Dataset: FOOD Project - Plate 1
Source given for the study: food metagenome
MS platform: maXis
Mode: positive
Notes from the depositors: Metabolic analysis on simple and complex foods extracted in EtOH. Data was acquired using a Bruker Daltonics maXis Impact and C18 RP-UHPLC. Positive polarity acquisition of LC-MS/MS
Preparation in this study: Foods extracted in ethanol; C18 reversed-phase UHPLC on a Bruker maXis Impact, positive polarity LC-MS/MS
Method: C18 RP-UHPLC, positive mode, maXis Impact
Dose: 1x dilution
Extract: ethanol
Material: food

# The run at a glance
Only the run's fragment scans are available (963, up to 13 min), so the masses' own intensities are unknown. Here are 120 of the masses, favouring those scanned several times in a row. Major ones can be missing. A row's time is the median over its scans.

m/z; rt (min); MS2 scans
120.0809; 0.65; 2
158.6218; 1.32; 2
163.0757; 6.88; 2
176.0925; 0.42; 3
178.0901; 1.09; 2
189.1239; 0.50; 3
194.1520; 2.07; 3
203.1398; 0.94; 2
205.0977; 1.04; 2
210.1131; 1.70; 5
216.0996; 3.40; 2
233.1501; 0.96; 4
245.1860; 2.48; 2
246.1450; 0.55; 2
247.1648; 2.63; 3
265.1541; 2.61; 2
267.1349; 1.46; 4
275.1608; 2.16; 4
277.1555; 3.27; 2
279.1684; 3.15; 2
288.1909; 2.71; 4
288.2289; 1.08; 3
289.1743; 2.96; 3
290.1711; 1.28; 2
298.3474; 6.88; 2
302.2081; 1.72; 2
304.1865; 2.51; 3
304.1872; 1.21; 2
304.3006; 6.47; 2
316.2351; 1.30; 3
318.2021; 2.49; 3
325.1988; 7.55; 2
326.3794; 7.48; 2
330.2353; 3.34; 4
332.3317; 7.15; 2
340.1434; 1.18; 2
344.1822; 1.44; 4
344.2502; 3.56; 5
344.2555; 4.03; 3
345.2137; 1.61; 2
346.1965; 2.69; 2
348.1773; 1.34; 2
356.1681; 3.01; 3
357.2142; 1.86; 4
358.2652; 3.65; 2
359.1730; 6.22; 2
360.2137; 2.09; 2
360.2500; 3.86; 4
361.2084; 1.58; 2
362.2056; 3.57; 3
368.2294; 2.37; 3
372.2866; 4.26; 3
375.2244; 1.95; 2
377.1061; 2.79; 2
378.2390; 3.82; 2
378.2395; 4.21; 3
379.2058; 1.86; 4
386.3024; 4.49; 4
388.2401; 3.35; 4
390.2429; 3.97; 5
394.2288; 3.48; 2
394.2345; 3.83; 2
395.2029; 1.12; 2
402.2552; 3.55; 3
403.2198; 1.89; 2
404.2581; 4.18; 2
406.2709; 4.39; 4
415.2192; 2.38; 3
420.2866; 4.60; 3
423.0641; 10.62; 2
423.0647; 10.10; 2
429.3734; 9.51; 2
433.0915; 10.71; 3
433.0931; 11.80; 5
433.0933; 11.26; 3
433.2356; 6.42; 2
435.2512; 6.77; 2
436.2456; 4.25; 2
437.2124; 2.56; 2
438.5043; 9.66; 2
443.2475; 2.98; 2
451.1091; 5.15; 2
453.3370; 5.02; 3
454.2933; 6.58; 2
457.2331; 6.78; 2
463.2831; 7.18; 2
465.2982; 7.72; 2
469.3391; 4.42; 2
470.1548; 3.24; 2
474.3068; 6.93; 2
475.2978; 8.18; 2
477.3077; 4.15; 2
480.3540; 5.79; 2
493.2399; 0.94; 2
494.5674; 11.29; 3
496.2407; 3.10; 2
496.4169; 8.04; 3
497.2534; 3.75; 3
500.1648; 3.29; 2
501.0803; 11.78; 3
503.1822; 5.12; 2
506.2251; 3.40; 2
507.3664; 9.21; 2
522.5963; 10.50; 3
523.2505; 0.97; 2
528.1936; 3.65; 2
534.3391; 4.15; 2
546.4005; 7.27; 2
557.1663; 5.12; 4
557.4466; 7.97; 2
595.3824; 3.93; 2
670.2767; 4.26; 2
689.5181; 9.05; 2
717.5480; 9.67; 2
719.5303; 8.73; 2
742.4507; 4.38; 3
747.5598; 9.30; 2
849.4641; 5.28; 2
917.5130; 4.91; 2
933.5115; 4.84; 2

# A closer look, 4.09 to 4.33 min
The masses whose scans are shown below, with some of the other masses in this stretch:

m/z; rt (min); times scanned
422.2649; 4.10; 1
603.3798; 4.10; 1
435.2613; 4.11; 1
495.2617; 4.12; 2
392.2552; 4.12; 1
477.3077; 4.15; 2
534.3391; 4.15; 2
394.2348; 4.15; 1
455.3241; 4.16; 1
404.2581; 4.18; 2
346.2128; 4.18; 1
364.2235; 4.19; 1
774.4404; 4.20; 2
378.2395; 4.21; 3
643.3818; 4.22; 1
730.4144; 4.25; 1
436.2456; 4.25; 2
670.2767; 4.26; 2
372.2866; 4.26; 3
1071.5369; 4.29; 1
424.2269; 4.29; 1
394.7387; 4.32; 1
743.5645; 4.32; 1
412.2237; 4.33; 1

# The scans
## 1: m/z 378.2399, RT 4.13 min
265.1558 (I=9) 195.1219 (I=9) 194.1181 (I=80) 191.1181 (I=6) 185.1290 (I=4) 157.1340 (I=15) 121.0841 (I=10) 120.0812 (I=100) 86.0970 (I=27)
Ion C20H32N3O4+, likely [M+H]+ of C20H31N3O4; structure open. This scan alone may not settle the call.
Structure candidates for C20H31N3O4 [M+H]+, most likely first:
  Phe-Val-Ile, CCC(C)C(NC(=O)C(NC(=O)C(N)Cc1ccccc1)C(C)C)C(=O)O (0.06)
  Phe-Val-Leu, CC(C)CC(NC(=O)C(NC(=O)C(N)Cc1ccccc1)C(C)C)C(=O)O (0.04)
  none of these (0.90)

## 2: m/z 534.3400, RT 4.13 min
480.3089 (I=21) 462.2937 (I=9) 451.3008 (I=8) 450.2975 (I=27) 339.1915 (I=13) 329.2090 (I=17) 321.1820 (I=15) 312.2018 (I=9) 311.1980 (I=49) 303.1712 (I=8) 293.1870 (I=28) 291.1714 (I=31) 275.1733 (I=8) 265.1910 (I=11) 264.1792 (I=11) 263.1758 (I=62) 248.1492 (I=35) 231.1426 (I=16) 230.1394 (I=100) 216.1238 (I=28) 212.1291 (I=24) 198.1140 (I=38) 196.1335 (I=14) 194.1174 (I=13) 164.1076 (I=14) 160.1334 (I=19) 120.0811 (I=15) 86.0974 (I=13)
Losses from the precursor: 3 H2O to 480.3089. Fragments with one fitting formula: 164.1076 C10H14NO+, 86.0974 C5H12N+.

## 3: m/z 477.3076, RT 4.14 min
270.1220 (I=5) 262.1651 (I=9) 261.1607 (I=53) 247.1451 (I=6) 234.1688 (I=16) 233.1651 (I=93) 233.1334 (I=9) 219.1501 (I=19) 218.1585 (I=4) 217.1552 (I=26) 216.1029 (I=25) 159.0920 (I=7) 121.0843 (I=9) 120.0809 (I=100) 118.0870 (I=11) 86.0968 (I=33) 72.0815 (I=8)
Peaks explained: 261.1607 C15H21N2O2+, 233.1651 C14H21N2O+, 217.1552 C10H21N2O3+, 86.0968 C5H12N+. Ion C25H41N4O5+, likely [M+H]+ of C25H40N4O5; structure open.

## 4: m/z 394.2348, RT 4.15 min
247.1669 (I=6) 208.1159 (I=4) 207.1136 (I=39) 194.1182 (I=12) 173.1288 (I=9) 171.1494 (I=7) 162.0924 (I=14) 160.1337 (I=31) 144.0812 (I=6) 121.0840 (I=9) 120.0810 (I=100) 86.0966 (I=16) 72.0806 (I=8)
Fragment formulas: 207.1136 C11H15N2O2+, 162.0924 C10H12NO+, 160.1337 C8H18NO2+, 86.0966 C5H12N+. Ion C20H32N3O5+, likely [M+H]+ of C20H31N3O5; structure open.

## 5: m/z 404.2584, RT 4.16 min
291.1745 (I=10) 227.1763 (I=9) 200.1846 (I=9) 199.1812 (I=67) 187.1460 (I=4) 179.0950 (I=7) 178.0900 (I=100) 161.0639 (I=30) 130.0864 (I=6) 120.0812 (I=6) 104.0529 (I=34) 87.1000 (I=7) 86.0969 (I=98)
Peaks explained: 291.1745 C13H27N2O3S+, 199.1812 C11H23N2O+, 178.0900 C7H16NO2S+, 161.0639 C7H13O2S+, 104.0529 C4H10NS+, 86.0969 C5H12N+. Ion C19H38N3O4S+, likely [M+H]+ of C19H37N3O4S; structure open.

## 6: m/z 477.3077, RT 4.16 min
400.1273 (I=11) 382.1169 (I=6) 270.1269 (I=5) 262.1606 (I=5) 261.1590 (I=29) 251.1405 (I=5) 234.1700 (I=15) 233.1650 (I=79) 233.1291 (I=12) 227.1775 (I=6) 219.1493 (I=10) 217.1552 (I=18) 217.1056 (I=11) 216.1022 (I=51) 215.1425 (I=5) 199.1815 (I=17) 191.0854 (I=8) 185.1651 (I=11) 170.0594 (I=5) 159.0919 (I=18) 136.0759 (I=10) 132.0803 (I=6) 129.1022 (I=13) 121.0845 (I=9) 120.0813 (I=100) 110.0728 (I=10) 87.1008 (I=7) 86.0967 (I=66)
Ion C25H41N4O5+, likely [M+H]+ of C25H40N4O5; structure open.

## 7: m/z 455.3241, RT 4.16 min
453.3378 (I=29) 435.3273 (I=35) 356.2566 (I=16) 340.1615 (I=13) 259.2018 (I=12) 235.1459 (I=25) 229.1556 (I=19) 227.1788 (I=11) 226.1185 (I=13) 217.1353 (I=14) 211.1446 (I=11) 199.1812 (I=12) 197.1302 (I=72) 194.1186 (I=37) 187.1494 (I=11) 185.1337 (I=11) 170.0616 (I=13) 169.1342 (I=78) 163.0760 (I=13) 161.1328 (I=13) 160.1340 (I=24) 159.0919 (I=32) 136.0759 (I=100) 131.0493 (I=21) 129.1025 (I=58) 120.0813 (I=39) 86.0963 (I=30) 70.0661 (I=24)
Fragments with one fitting formula: 169.1342 C9H17N2O+, 160.1340 C8H18NO2+, 159.0919 C10H11N2+, 136.0759 C8H10NO+, 86.0963 C5H12N+. Commonly read as 159.0919 (tryptophan immonium), 136.0759 (tyrosine immonium), 86.0963 (leucine or isoleucine immonium), though other structures fit.

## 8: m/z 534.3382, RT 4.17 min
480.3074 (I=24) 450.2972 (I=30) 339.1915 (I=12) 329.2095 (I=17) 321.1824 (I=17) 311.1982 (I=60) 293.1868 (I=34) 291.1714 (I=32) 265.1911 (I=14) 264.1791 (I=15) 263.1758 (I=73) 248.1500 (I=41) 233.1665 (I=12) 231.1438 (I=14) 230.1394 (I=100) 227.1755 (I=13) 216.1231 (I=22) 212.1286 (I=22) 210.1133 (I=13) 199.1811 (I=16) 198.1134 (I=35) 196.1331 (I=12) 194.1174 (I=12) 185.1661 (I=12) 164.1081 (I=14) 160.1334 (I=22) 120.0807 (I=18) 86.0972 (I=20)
Losses from the precursor: 3 H2O to 480.3074. Fragments with one fitting formula: 164.1081 C10H14NO+, 160.1334 C8H18NO2+, 86.0972 C5H12N+. Commonly read as 86.0972 (leucine or isoleucine immonium), though other structures fit.

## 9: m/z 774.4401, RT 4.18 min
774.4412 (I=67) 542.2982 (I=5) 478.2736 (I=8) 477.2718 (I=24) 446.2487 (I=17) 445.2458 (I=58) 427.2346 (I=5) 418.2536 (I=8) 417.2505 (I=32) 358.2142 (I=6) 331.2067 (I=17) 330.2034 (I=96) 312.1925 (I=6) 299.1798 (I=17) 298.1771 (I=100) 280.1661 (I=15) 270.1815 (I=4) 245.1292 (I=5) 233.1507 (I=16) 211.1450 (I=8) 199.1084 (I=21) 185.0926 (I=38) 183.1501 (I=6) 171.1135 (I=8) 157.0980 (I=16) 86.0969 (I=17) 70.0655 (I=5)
Fragments with one fitting formula: 171.1135 C8H15N2O2+, 86.0969 C5H12N+. Commonly read as 86.0969 (leucine or isoleucine immonium), though other structures fit.

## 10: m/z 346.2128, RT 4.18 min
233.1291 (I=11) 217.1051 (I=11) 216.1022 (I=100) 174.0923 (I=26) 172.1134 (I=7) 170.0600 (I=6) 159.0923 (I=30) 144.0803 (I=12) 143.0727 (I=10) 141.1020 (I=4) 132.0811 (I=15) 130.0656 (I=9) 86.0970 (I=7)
Assigned ions: 216.1022 C13H14NO2+, 159.0923 C10H11N2+. [M+H]+ of C19H27N3O3; a weak lead is CCOC(=O)C(Cc1c[nH]c2ccccc12)NC(=O)C(N)CC(C)C or something close to it.

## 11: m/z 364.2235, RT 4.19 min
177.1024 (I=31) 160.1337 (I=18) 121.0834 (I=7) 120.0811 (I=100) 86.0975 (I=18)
Peaks explained: 177.1024 C10H13N2O+, 160.1337 C8H18NO2+, 86.0975 C5H12N+. Ion C19H30N3O4+, likely [M+H]+ of C19H29N3O4; structure open.
Structure candidates for C19H29N3O4 [M+H]+, most likely first:
  CCOC(=O)C(CC(C)C)NC(=O)C(Cc1ccccc1)NC(=O)CN (0.07)
  CCOC(=O)C(NC(=O)C(Cc1ccccc1)NC(=O)CN)C(C)CC (0.05)
  none of these (0.88)

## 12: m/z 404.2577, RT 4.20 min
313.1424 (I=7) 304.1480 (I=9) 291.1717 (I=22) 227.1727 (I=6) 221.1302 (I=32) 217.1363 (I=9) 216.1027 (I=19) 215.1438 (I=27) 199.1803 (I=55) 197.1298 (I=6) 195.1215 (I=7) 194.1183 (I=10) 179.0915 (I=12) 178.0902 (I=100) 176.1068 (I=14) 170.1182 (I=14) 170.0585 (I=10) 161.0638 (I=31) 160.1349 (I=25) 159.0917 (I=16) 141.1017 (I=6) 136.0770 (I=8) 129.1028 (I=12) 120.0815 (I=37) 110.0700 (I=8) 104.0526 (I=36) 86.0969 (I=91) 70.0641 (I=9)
Peaks explained: 199.1803 C11H23N2O+, 178.0902 C7H16NO2S+, 86.0969 C5H12N+. Ion C19H38N3O4S+, likely [M+H]+ of C19H37N3O4S; structure open.

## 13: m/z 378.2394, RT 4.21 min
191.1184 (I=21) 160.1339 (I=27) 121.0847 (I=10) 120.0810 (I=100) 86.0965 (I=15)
Assigned product ions: 191.1184 C11H15N2O+, 160.1339 C8H18NO2+, 86.0965 C5H12N+. [M+H]+ of C20H31N3O4; a weak lead is Leu-Phe-Val, CC(C)CC(N)C(=O)NC(Cc1ccccc1)C(=O)NC(C(=O)O)C(C)C or something close to it. Likely class: Polypeptides.

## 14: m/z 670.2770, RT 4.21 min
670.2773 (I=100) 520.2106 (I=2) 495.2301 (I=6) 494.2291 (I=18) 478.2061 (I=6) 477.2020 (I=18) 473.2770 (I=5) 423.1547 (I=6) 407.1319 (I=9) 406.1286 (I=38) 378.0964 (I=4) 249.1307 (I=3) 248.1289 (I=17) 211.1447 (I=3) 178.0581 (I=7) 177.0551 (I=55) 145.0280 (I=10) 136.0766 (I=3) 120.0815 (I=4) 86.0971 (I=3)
Fragments with one fitting formula: 136.0766 C8H10NO+, 86.0971 C5H12N+.

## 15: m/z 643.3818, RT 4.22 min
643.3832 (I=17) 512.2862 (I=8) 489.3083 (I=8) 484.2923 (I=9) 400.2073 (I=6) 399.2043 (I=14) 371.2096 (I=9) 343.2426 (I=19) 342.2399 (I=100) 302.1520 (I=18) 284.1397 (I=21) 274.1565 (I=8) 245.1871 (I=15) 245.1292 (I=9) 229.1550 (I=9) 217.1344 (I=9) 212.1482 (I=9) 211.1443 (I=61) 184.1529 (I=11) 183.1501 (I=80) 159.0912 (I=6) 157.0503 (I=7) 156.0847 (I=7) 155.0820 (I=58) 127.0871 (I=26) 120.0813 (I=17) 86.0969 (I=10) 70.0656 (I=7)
Peaks explained: 342.2399 C17H32N3O4+, 284.1397 C16H18N3O2+, 211.1443 C11H19N2O2+, 183.1501 C10H19N2O+, 155.0820 C7H11N2O2+, 127.0871 C6H11N2O+. Ion C33H51N6O7+, likely [M+H]+ of C33H50N6O7; structure open. Likely class: Polypeptides.
Structure candidates for C33H50N6O7 [M+H]+, most likely first:
  CCC(C)C(NC(=O)C(NC(=O)C1CCCN1C(=O)C(Cc1ccccc1)NC(=O)C1CCCN1C(=O)CN)C(C)CC)C(=O)O (0.20)
  CCC(C)C(NC(=O)C1CCCN1C(=O)C(Cc1ccccc1)NC(=O)C1CCCN1C(=O)CN)C(=O)NC(CC(C)C)C(=O)O (0.08)
  none of these (0.72)

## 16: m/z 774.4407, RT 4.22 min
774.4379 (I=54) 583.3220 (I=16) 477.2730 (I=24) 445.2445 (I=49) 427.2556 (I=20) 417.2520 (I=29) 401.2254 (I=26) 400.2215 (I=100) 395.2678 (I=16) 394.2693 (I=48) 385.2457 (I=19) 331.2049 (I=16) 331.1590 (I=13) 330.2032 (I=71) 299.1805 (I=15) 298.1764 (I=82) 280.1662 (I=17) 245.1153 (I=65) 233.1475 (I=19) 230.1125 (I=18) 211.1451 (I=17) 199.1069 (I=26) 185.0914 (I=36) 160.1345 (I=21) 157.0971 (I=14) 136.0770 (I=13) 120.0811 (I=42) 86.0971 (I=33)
Fragments with one fitting formula: 86.0971 C5H12N+. Commonly read as 86.0971 (leucine or isoleucine immonium), though other structures fit.

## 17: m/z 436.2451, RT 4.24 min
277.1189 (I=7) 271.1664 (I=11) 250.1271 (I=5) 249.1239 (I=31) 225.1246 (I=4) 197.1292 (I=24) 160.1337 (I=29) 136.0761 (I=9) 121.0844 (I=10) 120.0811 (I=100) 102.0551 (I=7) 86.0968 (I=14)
Assigned ions: 249.1239 C13H17N2O3+, 160.1337 C8H18NO2+. Ion C22H34N3O6+, likely [M+H]+ of C22H33N3O6; structure open.
Structure candidates for C22H33N3O6 [M+H]+, most likely first:
  CCOC(=O)C(CC(C)C)NC(=O)C(CCC(=O)O)NC(=O)C(N)Cc1ccccc1 (in silico) (0.12)
  none of these (0.88)

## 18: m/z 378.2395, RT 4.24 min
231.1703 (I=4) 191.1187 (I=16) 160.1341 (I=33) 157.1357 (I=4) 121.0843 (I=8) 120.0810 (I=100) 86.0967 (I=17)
Assigned product ions: 231.1703 C11H23N2O3+, 191.1187 C11H15N2O+, 160.1341 C8H18NO2+, 86.0967 C5H12N+. [M+H]+ of C20H31N3O4; a weak lead is Leu-Phe-Val, CC(C)CC(N)C(=O)NC(Cc1ccccc1)C(=O)NC(C(=O)O)C(C)C or something close to it. Likely class: Polypeptides.

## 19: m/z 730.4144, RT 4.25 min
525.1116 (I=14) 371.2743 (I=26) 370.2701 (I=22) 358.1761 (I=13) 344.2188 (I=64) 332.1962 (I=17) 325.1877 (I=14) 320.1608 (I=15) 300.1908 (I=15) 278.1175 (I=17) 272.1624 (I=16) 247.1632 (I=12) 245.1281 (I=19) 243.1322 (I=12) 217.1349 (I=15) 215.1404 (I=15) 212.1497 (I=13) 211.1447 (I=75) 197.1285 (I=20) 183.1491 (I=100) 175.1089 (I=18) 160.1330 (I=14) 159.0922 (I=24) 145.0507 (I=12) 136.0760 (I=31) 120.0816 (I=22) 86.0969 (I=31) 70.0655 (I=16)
Fragments with one fitting formula: 159.0922 C10H11N2+, 136.0760 C8H10NO+, 86.0969 C5H12N+, 70.0655 C4H8N+. Commonly read as 159.0922 (tryptophan immonium), 136.0760 (tyrosine immonium), 86.0969 (leucine or isoleucine immonium), though other structures fit.

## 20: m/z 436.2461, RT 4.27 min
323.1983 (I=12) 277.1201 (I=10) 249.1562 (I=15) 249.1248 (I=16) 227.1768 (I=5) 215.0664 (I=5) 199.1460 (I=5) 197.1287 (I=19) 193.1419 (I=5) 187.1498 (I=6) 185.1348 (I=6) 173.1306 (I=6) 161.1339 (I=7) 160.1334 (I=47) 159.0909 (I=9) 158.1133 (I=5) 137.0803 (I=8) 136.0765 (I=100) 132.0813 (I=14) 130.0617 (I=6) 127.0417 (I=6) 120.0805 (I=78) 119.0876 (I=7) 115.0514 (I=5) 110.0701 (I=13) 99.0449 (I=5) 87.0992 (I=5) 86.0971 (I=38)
Ion C22H34N3O6+, likely [M+H]+ of C22H33N3O6; structure open. This scan alone may not settle the call.
Structure candidates for C22H33N3O6 [M+H]+, most likely first:
  CCOC(=O)C(CC(C)C)NC(=O)C(CCC(=O)O)NC(=O)C(N)Cc1ccccc1 (in silico) (0.10)
  none of these (0.90)

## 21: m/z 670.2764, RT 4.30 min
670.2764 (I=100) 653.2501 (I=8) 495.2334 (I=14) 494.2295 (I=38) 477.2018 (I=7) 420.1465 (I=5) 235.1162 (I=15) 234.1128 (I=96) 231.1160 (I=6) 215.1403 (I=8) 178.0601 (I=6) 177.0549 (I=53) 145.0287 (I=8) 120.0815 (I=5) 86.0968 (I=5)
Tentative formulas, best first: C37H40N3O9+, score 0.64. If right, neutral C37H39N3O9, [M+H]+. Under C37H40N3O9+: assigned ions: 494.2295 C27H32N3O6+, 234.1128 C13H16NO3+, 177.0549 C10H9O3+.

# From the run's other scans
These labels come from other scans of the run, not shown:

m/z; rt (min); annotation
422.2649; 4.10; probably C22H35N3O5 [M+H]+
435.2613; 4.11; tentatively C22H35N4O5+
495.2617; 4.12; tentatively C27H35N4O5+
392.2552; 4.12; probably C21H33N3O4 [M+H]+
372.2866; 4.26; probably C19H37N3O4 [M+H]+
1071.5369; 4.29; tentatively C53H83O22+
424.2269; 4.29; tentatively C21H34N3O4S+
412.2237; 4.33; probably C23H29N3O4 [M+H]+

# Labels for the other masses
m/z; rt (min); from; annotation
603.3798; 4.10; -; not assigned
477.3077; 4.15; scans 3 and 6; probably C25H40N4O5 [M+H]+
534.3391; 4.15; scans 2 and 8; not assigned
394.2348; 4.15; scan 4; probably C20H31N3O5 [M+H]+
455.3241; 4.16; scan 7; not assigned
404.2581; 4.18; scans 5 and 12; probably C19H37N3O4S [M+H]+
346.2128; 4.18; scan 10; tentatively CCOC(=O)C(Cc1c[nH]c2ccccc12)NC(=O)C(N)CC(C)C or an isomer, C19H27N3O3 [M+H]+
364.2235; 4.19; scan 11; probably C19H29N3O4 [M+H]+
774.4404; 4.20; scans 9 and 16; not assigned
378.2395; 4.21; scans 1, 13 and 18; tentatively Leu-Phe-Val or an isomer, C20H31N3O4 [M+H]+
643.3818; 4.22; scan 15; probably C33H50N6O7 [M+H]+
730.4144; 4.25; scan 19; not assigned
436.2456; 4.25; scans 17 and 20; probably C22H33N3O6 [M+H]+
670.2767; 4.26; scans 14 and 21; not assigned
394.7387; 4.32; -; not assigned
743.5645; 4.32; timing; probably [2M+H]+ of the molecule that gives 372.2866 (C19H37N3O4)

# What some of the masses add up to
- At 4.26 min, 2 masses probably come from one molecule, C19H37N3O4: 372.2866 [M+H]+ and 743.5645 [2M+H]+.